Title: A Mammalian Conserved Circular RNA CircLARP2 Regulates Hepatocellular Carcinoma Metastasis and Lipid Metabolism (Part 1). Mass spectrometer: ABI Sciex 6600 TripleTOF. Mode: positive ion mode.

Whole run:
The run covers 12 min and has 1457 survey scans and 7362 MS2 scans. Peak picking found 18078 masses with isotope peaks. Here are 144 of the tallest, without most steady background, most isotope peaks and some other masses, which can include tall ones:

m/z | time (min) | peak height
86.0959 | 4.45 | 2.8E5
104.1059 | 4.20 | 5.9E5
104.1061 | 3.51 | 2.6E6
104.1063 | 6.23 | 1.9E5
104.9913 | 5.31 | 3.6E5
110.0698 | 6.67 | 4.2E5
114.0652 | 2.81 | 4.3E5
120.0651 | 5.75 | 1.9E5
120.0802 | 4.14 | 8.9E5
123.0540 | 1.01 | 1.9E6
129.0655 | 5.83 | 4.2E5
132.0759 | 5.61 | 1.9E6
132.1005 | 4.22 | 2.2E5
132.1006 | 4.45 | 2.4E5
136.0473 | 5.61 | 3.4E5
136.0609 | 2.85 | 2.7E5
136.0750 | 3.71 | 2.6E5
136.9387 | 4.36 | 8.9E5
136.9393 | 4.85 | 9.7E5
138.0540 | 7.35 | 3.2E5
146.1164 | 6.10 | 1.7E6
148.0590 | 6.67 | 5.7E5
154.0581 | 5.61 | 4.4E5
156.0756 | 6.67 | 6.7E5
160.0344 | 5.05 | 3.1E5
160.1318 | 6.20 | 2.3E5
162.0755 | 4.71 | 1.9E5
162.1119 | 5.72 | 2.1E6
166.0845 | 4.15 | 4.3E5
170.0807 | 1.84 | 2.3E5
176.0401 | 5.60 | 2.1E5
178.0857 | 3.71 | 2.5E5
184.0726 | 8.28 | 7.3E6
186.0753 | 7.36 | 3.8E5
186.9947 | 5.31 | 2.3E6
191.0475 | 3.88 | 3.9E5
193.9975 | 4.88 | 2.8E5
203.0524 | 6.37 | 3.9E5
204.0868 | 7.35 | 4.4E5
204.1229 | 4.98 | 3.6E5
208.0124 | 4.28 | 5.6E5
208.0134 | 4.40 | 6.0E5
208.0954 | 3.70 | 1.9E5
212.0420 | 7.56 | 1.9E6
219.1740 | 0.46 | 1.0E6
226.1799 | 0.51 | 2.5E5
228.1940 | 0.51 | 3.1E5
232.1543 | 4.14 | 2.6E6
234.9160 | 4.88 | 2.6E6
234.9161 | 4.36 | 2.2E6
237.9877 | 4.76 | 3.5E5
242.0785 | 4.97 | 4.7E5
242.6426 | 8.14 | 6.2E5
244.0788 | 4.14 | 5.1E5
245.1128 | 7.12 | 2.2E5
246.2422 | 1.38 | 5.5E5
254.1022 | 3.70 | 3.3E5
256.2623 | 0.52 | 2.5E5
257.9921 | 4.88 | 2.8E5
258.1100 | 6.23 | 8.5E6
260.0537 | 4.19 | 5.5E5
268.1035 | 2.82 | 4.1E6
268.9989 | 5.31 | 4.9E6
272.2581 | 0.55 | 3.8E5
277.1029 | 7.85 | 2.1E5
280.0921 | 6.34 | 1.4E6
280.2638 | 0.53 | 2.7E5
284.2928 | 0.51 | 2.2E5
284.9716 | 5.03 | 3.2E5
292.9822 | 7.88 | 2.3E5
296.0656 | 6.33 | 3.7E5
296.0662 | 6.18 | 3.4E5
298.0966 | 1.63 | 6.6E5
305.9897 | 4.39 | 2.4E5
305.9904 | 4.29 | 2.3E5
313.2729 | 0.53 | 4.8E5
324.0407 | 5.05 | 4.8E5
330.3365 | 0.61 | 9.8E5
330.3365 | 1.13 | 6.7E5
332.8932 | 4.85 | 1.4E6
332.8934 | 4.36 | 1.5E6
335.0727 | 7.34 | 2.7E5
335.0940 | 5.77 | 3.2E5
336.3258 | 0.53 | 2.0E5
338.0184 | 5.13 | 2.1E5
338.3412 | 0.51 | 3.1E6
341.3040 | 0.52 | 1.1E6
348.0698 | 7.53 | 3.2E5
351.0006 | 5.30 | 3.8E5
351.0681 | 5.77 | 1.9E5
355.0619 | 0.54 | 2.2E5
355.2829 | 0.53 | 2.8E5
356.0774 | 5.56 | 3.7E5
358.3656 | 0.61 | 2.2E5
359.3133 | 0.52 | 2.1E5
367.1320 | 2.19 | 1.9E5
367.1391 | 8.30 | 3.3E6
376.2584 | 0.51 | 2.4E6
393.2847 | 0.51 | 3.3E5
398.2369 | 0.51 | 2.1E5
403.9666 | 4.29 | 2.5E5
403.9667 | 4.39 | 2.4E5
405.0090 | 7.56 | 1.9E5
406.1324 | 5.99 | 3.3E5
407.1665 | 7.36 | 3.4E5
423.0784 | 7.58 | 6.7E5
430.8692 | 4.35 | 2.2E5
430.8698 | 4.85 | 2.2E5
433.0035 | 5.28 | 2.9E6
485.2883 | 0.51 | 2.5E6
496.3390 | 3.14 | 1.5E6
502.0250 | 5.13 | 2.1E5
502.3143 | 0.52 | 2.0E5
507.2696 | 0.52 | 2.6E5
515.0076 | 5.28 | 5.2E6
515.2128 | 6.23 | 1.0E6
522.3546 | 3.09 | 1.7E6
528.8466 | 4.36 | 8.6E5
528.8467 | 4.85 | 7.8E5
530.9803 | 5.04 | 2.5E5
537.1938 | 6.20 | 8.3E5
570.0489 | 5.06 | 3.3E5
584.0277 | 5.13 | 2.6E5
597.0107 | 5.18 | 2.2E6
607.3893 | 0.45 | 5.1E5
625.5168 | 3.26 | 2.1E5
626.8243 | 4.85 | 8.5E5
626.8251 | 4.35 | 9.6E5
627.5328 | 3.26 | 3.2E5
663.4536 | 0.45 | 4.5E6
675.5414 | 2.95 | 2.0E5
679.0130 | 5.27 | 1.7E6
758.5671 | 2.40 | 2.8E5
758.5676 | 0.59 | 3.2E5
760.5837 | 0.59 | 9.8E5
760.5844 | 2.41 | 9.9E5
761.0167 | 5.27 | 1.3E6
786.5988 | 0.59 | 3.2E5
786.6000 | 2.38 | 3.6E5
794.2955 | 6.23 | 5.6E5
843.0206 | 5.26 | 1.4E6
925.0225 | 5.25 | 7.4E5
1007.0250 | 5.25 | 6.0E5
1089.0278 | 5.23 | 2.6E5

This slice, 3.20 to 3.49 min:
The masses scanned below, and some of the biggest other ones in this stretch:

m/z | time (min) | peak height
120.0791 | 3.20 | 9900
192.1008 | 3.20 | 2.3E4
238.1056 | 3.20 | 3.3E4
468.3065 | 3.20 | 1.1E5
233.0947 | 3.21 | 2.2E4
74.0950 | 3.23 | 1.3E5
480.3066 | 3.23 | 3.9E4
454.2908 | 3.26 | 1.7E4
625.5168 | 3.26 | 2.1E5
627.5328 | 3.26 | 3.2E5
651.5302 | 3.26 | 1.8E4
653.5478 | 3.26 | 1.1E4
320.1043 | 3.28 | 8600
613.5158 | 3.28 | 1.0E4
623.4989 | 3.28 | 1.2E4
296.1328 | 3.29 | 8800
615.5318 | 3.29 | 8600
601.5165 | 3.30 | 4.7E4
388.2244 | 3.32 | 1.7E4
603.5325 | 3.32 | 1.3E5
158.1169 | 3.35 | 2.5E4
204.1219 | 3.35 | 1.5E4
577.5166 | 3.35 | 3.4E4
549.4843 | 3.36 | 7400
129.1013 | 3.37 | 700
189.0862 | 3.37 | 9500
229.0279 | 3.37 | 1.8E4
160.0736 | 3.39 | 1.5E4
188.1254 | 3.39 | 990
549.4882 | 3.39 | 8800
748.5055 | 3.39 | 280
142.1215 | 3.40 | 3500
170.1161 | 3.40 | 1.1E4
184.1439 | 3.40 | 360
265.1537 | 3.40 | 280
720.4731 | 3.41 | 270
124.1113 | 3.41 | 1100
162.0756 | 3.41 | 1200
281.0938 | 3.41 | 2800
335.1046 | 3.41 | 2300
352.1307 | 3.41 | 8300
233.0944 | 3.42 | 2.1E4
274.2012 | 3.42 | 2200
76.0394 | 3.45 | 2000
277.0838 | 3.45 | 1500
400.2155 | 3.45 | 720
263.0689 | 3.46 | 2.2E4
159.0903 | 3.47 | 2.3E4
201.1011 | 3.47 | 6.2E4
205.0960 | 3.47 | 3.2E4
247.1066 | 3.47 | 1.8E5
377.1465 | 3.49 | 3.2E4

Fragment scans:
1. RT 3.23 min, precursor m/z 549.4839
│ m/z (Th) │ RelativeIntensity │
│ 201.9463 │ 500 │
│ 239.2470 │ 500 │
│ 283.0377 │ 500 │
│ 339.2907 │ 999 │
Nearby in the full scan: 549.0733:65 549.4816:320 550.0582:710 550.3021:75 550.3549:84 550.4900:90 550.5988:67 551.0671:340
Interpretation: Tentative composition C35H65O4+. This scan alone may not settle the call. The spectrum may be mixed.

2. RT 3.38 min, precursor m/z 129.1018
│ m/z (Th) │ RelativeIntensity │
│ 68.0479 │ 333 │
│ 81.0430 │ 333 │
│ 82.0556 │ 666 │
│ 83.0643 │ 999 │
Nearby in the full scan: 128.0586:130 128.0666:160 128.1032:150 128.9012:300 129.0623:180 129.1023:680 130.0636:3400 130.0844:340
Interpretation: Tentative composition C6H13N2O+. Much of the strong signal is not assigned to this ion.

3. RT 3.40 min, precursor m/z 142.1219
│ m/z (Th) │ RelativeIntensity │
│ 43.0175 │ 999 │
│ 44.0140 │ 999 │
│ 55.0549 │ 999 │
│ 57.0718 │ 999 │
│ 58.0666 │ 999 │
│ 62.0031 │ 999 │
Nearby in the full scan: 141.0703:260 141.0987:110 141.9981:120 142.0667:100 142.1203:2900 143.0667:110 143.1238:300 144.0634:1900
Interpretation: Tentative composition C8H16NO+. (p = 0.82).
Peak formulas, by exact mass: 43.0175: C2H3O+ (C6H13N lost); 44.0140: CH2NO+ (C7H14 lost); 55.0549: C4H7+ (C4H9NO lost); 58.0666: C3H8N+ (C5H8O lost)

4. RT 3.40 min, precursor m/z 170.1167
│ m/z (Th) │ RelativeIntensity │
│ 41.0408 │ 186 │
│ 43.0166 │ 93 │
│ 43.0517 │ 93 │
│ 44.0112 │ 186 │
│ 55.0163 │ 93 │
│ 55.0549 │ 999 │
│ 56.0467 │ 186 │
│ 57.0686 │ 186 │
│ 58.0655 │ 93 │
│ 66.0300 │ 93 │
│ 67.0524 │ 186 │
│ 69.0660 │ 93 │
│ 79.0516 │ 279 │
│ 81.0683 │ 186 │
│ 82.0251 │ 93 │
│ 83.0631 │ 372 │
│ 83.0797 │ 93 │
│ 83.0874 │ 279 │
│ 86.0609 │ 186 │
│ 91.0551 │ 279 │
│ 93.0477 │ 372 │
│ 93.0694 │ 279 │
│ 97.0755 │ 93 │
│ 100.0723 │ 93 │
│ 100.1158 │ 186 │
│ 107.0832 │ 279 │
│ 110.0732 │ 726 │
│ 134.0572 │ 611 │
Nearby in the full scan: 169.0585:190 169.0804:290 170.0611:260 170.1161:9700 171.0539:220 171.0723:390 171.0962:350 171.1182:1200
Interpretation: Ion formula C9H16NO2+; adduct and structure open. Much of the strong signal is not assigned to this ion.

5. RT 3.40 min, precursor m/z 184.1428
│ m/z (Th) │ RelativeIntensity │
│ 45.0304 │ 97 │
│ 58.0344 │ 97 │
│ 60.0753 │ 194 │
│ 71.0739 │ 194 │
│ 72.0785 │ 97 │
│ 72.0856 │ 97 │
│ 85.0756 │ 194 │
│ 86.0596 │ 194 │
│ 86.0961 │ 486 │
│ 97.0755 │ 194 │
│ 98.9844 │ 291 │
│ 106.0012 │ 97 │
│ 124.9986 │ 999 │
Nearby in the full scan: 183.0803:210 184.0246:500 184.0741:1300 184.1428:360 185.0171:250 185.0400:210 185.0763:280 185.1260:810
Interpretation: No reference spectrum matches. No confident formula. By mass alone: 86.0961 C5H12N+, 86.0596 C4H8NO+, 85.0756 C4H9N2+. Commonly read as 86.0961 (leucine or isoleucine immonium), though other structures fit. The spectrum may be mixed.

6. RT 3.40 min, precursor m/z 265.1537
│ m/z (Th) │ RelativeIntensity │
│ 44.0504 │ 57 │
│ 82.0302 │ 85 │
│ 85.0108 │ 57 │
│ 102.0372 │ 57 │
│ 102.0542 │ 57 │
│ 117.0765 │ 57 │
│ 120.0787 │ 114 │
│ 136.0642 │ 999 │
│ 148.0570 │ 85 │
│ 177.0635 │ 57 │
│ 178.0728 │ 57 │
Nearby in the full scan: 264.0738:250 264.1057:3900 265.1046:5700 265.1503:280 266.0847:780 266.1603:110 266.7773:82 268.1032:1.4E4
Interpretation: Ion formula C14H21N2O3+; adduct and structure open. This scan alone may not settle the call. (p = 0.92).
Peak formulas, by exact mass: 44.0504: C2H6N+; 82.0302: C4H4NO+; 102.0542: C4H8NO2+

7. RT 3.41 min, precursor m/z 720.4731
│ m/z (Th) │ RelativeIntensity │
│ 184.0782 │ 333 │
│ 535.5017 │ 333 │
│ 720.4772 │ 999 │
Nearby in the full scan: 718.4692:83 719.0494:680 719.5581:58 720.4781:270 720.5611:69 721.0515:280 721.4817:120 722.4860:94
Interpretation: Tentative composition C37H71NO10P+. This scan alone may not settle the call. (p = 0.70) The spectrum may be mixed.

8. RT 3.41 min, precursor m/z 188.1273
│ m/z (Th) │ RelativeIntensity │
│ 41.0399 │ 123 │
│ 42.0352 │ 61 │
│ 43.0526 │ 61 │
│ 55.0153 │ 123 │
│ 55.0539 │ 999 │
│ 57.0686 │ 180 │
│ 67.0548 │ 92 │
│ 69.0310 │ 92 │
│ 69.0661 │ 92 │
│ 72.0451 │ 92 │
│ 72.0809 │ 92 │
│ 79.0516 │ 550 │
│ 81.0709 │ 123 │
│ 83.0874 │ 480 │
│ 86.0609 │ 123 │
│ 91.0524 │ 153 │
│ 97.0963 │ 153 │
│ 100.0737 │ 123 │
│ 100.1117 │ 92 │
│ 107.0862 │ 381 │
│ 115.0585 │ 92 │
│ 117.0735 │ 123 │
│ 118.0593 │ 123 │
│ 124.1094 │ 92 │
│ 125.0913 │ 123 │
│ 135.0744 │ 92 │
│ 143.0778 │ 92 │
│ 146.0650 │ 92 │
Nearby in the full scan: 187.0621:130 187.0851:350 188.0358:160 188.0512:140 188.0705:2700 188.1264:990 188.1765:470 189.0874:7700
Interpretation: Tentative composition C9H18NO3+. This scan alone may not settle the call. Much of the strong signal is not assigned to this ion. The spectrum may be mixed.

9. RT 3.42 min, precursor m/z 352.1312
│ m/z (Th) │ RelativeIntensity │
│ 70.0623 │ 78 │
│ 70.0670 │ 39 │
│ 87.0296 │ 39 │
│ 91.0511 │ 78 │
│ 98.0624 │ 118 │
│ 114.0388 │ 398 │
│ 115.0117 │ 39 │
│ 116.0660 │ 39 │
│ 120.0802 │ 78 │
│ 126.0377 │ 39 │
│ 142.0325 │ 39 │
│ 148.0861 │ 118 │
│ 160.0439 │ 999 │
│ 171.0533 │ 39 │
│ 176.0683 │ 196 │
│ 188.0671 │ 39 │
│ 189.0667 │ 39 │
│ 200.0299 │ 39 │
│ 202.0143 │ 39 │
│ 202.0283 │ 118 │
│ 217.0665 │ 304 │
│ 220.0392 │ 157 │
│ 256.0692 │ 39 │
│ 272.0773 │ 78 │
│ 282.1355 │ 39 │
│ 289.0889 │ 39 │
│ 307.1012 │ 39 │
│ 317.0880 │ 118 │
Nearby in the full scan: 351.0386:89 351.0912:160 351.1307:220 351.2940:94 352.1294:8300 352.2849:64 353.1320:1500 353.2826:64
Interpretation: Ion formula C16H22N3O4S+; adduct and structure open. (p = 0.99).
Chance of each structure: Penicillin G, CC1(C)SC2C(NC(=O)Cc3ccccc3)C(=O)N2C1C(=O)O as [M+NH4]+ (0.24); Epicillin, CC1(C)SC2C(NC(=O)C(N)C3=CCC=CC3)C(=O)N2C1C(=O)O as [M+H]+ (0.10); CC(C)(S)C1C(=O)OC2C(NC(=O)Cc3ccccc3)C(=O)N21 as [M+NH4]+ (0.04); none of these (0.62)
Peak formulas, by exact mass: 91.0511: C2H7N2O2+; 120.0802: C8H10N+; 148.0861: C8H10N3+; 160.0439: C6H10NO2S+; 202.0283: C6H8N3O3S+; 220.0392: C6H10N3O4S+

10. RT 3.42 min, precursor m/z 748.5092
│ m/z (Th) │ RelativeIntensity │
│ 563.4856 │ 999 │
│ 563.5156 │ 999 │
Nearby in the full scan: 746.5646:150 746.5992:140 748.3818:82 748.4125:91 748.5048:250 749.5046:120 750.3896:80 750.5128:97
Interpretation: Tentative composition C39H75NO10P+. This scan alone may not settle the call. (p = 0.73) The spectrum may be mixed.
Peak formulas, by exact mass: 563.4856: C32H67O7+; 563.5156: C33H72O4P+

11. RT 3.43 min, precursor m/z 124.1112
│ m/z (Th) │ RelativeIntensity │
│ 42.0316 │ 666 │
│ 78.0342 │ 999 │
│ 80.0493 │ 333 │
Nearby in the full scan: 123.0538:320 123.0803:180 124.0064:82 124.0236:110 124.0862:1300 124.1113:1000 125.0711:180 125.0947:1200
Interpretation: Ion formula C8H14N+; adduct and structure open. This scan alone may not settle the call. Much of the strong signal is not assigned to this ion. The spectrum may be mixed.

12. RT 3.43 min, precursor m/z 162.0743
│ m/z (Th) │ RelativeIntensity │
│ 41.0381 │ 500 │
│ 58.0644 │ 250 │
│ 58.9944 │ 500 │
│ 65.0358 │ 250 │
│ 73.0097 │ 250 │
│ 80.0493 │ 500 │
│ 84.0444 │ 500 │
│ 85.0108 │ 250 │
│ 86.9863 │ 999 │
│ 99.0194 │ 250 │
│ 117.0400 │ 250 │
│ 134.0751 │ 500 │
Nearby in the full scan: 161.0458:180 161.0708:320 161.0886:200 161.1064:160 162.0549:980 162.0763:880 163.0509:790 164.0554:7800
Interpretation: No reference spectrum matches. No confident formula. By mass alone: 84.0444 C4H6NO+, 58.0644 C3H8N+, 41.0381 C3H5+. Commonly read as 84.0444 (glutamate or glutamine fragment), though other structures fit. The spectrum may be mixed.

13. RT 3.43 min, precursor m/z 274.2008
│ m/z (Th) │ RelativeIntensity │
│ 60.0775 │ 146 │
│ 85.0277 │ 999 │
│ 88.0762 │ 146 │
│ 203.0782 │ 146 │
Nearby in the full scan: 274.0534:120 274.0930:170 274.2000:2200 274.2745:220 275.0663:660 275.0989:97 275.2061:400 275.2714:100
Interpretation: Tentative composition C14H28NO4+. (p = 0.68). Class: Fatty Acyls.
Peak formulas, by exact mass: 85.0277: C4H5O2+; 88.0762: C4H10NO+

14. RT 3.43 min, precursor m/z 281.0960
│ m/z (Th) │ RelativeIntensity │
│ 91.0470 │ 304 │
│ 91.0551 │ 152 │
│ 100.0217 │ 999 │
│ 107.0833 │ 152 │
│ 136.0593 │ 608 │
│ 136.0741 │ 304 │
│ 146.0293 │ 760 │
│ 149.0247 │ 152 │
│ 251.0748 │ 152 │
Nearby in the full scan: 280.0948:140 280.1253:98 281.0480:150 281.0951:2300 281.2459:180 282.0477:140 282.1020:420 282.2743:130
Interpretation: C13H17N2O3S+; most likely C13H16N2O3S as [M+H]+. No structure assigned. Much of the strong signal is not assigned to this ion.

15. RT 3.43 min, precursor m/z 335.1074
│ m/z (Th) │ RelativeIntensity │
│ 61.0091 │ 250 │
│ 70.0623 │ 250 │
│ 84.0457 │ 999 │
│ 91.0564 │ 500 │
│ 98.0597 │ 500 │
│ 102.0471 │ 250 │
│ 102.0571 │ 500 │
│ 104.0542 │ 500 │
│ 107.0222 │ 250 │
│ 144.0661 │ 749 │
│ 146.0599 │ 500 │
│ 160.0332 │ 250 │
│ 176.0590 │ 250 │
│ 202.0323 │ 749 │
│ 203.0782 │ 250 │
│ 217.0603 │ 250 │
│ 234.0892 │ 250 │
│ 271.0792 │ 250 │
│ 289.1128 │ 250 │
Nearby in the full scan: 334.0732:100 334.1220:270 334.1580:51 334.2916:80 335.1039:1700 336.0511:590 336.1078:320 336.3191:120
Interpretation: Tentatively Penicillin G, CC1(C)SC2C(NC(=O)Cc3ccccc3)C(=O)N2C1C(=O)O or a related isomer (C16H18N2O4S, [M+H]+). This scan alone may not settle the call. (p = 0.51).
Chance of each structure for C16H18N2O4S [M+H]+: Penicillin G, CC1(C)SC2C(NC(=O)Cc3ccccc3)C(=O)N2C1C(=O)O (0.41); none of these (0.59)
Peak formulas, by exact mass: 61.0091: C2H5S+; 84.0457: C4H6NO+; 91.0564: C4H11S+; 98.0597: C5H8NO+; 104.0542: C4H10NS+; 144.0661: C6H10NO3+; 146.0599: C9H8NO+; 202.0323: C11H8NOS+; 217.0603: C11H9N2O3+

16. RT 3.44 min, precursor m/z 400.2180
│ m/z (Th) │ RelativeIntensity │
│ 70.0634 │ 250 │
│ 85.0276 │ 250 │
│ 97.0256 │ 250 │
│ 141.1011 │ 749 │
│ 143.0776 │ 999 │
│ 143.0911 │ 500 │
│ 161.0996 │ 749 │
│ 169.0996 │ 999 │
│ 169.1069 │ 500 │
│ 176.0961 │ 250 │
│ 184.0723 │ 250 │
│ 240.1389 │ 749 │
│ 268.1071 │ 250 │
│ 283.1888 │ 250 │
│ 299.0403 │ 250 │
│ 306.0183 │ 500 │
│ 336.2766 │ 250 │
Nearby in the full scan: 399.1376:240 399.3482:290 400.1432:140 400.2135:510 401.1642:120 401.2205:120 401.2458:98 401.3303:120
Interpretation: C17H30N5O6+; most likely C17H29N5O6 as [M+H]+. No structure assigned. (p = 0.79). Class: Polypeptides. This scan alone may not settle the call.
Chance of each structure for C17H29N5O6 [M+H]+: CC(N)C(=O)N1CCCC1C(=O)NC(C)C(=O)NC(C)C(=O)NC(C)C(=O)O (in silico) (0.09); CC(NC(=O)C(C)NC(=O)C(C)NC(=O)C(C)NC(=O)C1CCCN1)C(=O)O (0.04); none of these (0.87)
Peak formulas, by exact mass: 85.0276: C4H5O2+; 141.1011: C7H13N2O+; 143.0911: C5H11N4O+; 169.0996: C13H13+; 169.1069: C7H13N4O+; 268.1071: C15H14N3O2+

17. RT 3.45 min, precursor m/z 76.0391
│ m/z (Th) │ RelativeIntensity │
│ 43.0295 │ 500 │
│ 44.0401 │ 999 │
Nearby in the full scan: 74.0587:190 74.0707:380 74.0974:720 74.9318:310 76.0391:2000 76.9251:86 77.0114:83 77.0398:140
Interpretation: Tentative composition C2H6NO2+. Much of the strong signal is not assigned to this ion.

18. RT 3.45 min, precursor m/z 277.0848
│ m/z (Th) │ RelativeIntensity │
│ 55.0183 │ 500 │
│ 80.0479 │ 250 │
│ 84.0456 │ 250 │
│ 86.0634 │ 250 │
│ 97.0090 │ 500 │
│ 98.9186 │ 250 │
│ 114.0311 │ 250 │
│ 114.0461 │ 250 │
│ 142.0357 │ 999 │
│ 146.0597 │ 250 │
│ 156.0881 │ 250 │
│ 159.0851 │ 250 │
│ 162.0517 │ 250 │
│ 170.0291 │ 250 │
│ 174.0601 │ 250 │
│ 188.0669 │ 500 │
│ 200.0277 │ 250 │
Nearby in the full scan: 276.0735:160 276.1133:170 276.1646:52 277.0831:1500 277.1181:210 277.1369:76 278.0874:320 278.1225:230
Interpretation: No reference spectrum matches. Candidate ion formulas, none certain: C10H17N2O5S+ 0.09. By mass alone: 84.0456 C4H6NO+, 55.0183 C3H3O+. Commonly read as 84.0456 (glutamate or glutamine fragment), though other structures fit.

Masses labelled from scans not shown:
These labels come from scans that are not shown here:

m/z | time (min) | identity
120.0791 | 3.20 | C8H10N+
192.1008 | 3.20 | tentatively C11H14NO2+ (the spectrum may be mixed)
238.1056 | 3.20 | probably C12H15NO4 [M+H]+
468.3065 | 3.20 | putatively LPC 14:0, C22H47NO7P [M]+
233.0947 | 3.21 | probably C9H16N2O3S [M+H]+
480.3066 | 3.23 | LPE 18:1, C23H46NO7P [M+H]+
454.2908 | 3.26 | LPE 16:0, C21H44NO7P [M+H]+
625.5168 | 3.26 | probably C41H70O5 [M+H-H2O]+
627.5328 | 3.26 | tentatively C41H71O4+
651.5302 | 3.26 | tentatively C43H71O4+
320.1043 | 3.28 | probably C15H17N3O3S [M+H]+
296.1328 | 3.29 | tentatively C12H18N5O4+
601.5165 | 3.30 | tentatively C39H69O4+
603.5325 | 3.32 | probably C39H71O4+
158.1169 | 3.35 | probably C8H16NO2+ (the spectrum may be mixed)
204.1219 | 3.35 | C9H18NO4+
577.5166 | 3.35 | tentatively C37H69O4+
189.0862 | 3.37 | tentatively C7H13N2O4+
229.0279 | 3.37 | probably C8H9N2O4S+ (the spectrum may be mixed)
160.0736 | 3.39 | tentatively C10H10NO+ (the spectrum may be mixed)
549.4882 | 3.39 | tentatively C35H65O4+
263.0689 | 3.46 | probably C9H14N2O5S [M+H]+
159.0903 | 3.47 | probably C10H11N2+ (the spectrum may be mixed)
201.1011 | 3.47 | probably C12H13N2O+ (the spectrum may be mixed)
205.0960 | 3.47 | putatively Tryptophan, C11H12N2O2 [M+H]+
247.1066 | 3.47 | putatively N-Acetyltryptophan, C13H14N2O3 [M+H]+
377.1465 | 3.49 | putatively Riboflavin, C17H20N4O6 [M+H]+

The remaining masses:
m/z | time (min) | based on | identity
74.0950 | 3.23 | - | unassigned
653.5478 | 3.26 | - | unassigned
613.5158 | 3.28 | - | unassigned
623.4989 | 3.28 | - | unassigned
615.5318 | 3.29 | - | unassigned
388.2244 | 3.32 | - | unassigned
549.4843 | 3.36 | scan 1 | tentatively C35H65O4+ (the spectrum may be mixed)
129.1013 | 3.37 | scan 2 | tentatively C6H13N2O+ (the spectrum may be mixed)
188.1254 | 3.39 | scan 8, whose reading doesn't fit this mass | unassigned
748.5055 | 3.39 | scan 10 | tentatively C39H75NO10P+ (the spectrum may be mixed)
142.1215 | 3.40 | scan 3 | tentatively C8H16NO+
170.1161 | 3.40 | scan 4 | probably C9H16NO2+ (the spectrum may be mixed)
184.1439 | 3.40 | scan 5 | unassigned
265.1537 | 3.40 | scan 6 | probably C14H21N2O3+
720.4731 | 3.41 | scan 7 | tentatively C37H71NO10P+ (the spectrum may be mixed)
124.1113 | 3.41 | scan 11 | probably C8H14N+ (the spectrum may be mixed)
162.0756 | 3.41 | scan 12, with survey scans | probably an isotope peak of 160.0759
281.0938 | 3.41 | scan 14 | probably C13H16N2O3S [M+H]+ (the spectrum may be mixed)
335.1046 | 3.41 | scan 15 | tentatively Penicillin G or an isomer, C16H18N2O4S [M+H]+
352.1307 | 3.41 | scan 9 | C16H22N3O4S+
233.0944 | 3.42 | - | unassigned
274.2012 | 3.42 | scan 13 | tentatively C14H28NO4+
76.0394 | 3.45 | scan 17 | tentatively C2H6NO2+ (the spectrum may be mixed)
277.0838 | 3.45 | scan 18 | unassigned
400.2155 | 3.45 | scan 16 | probably C17H29N5O6 [M+H]+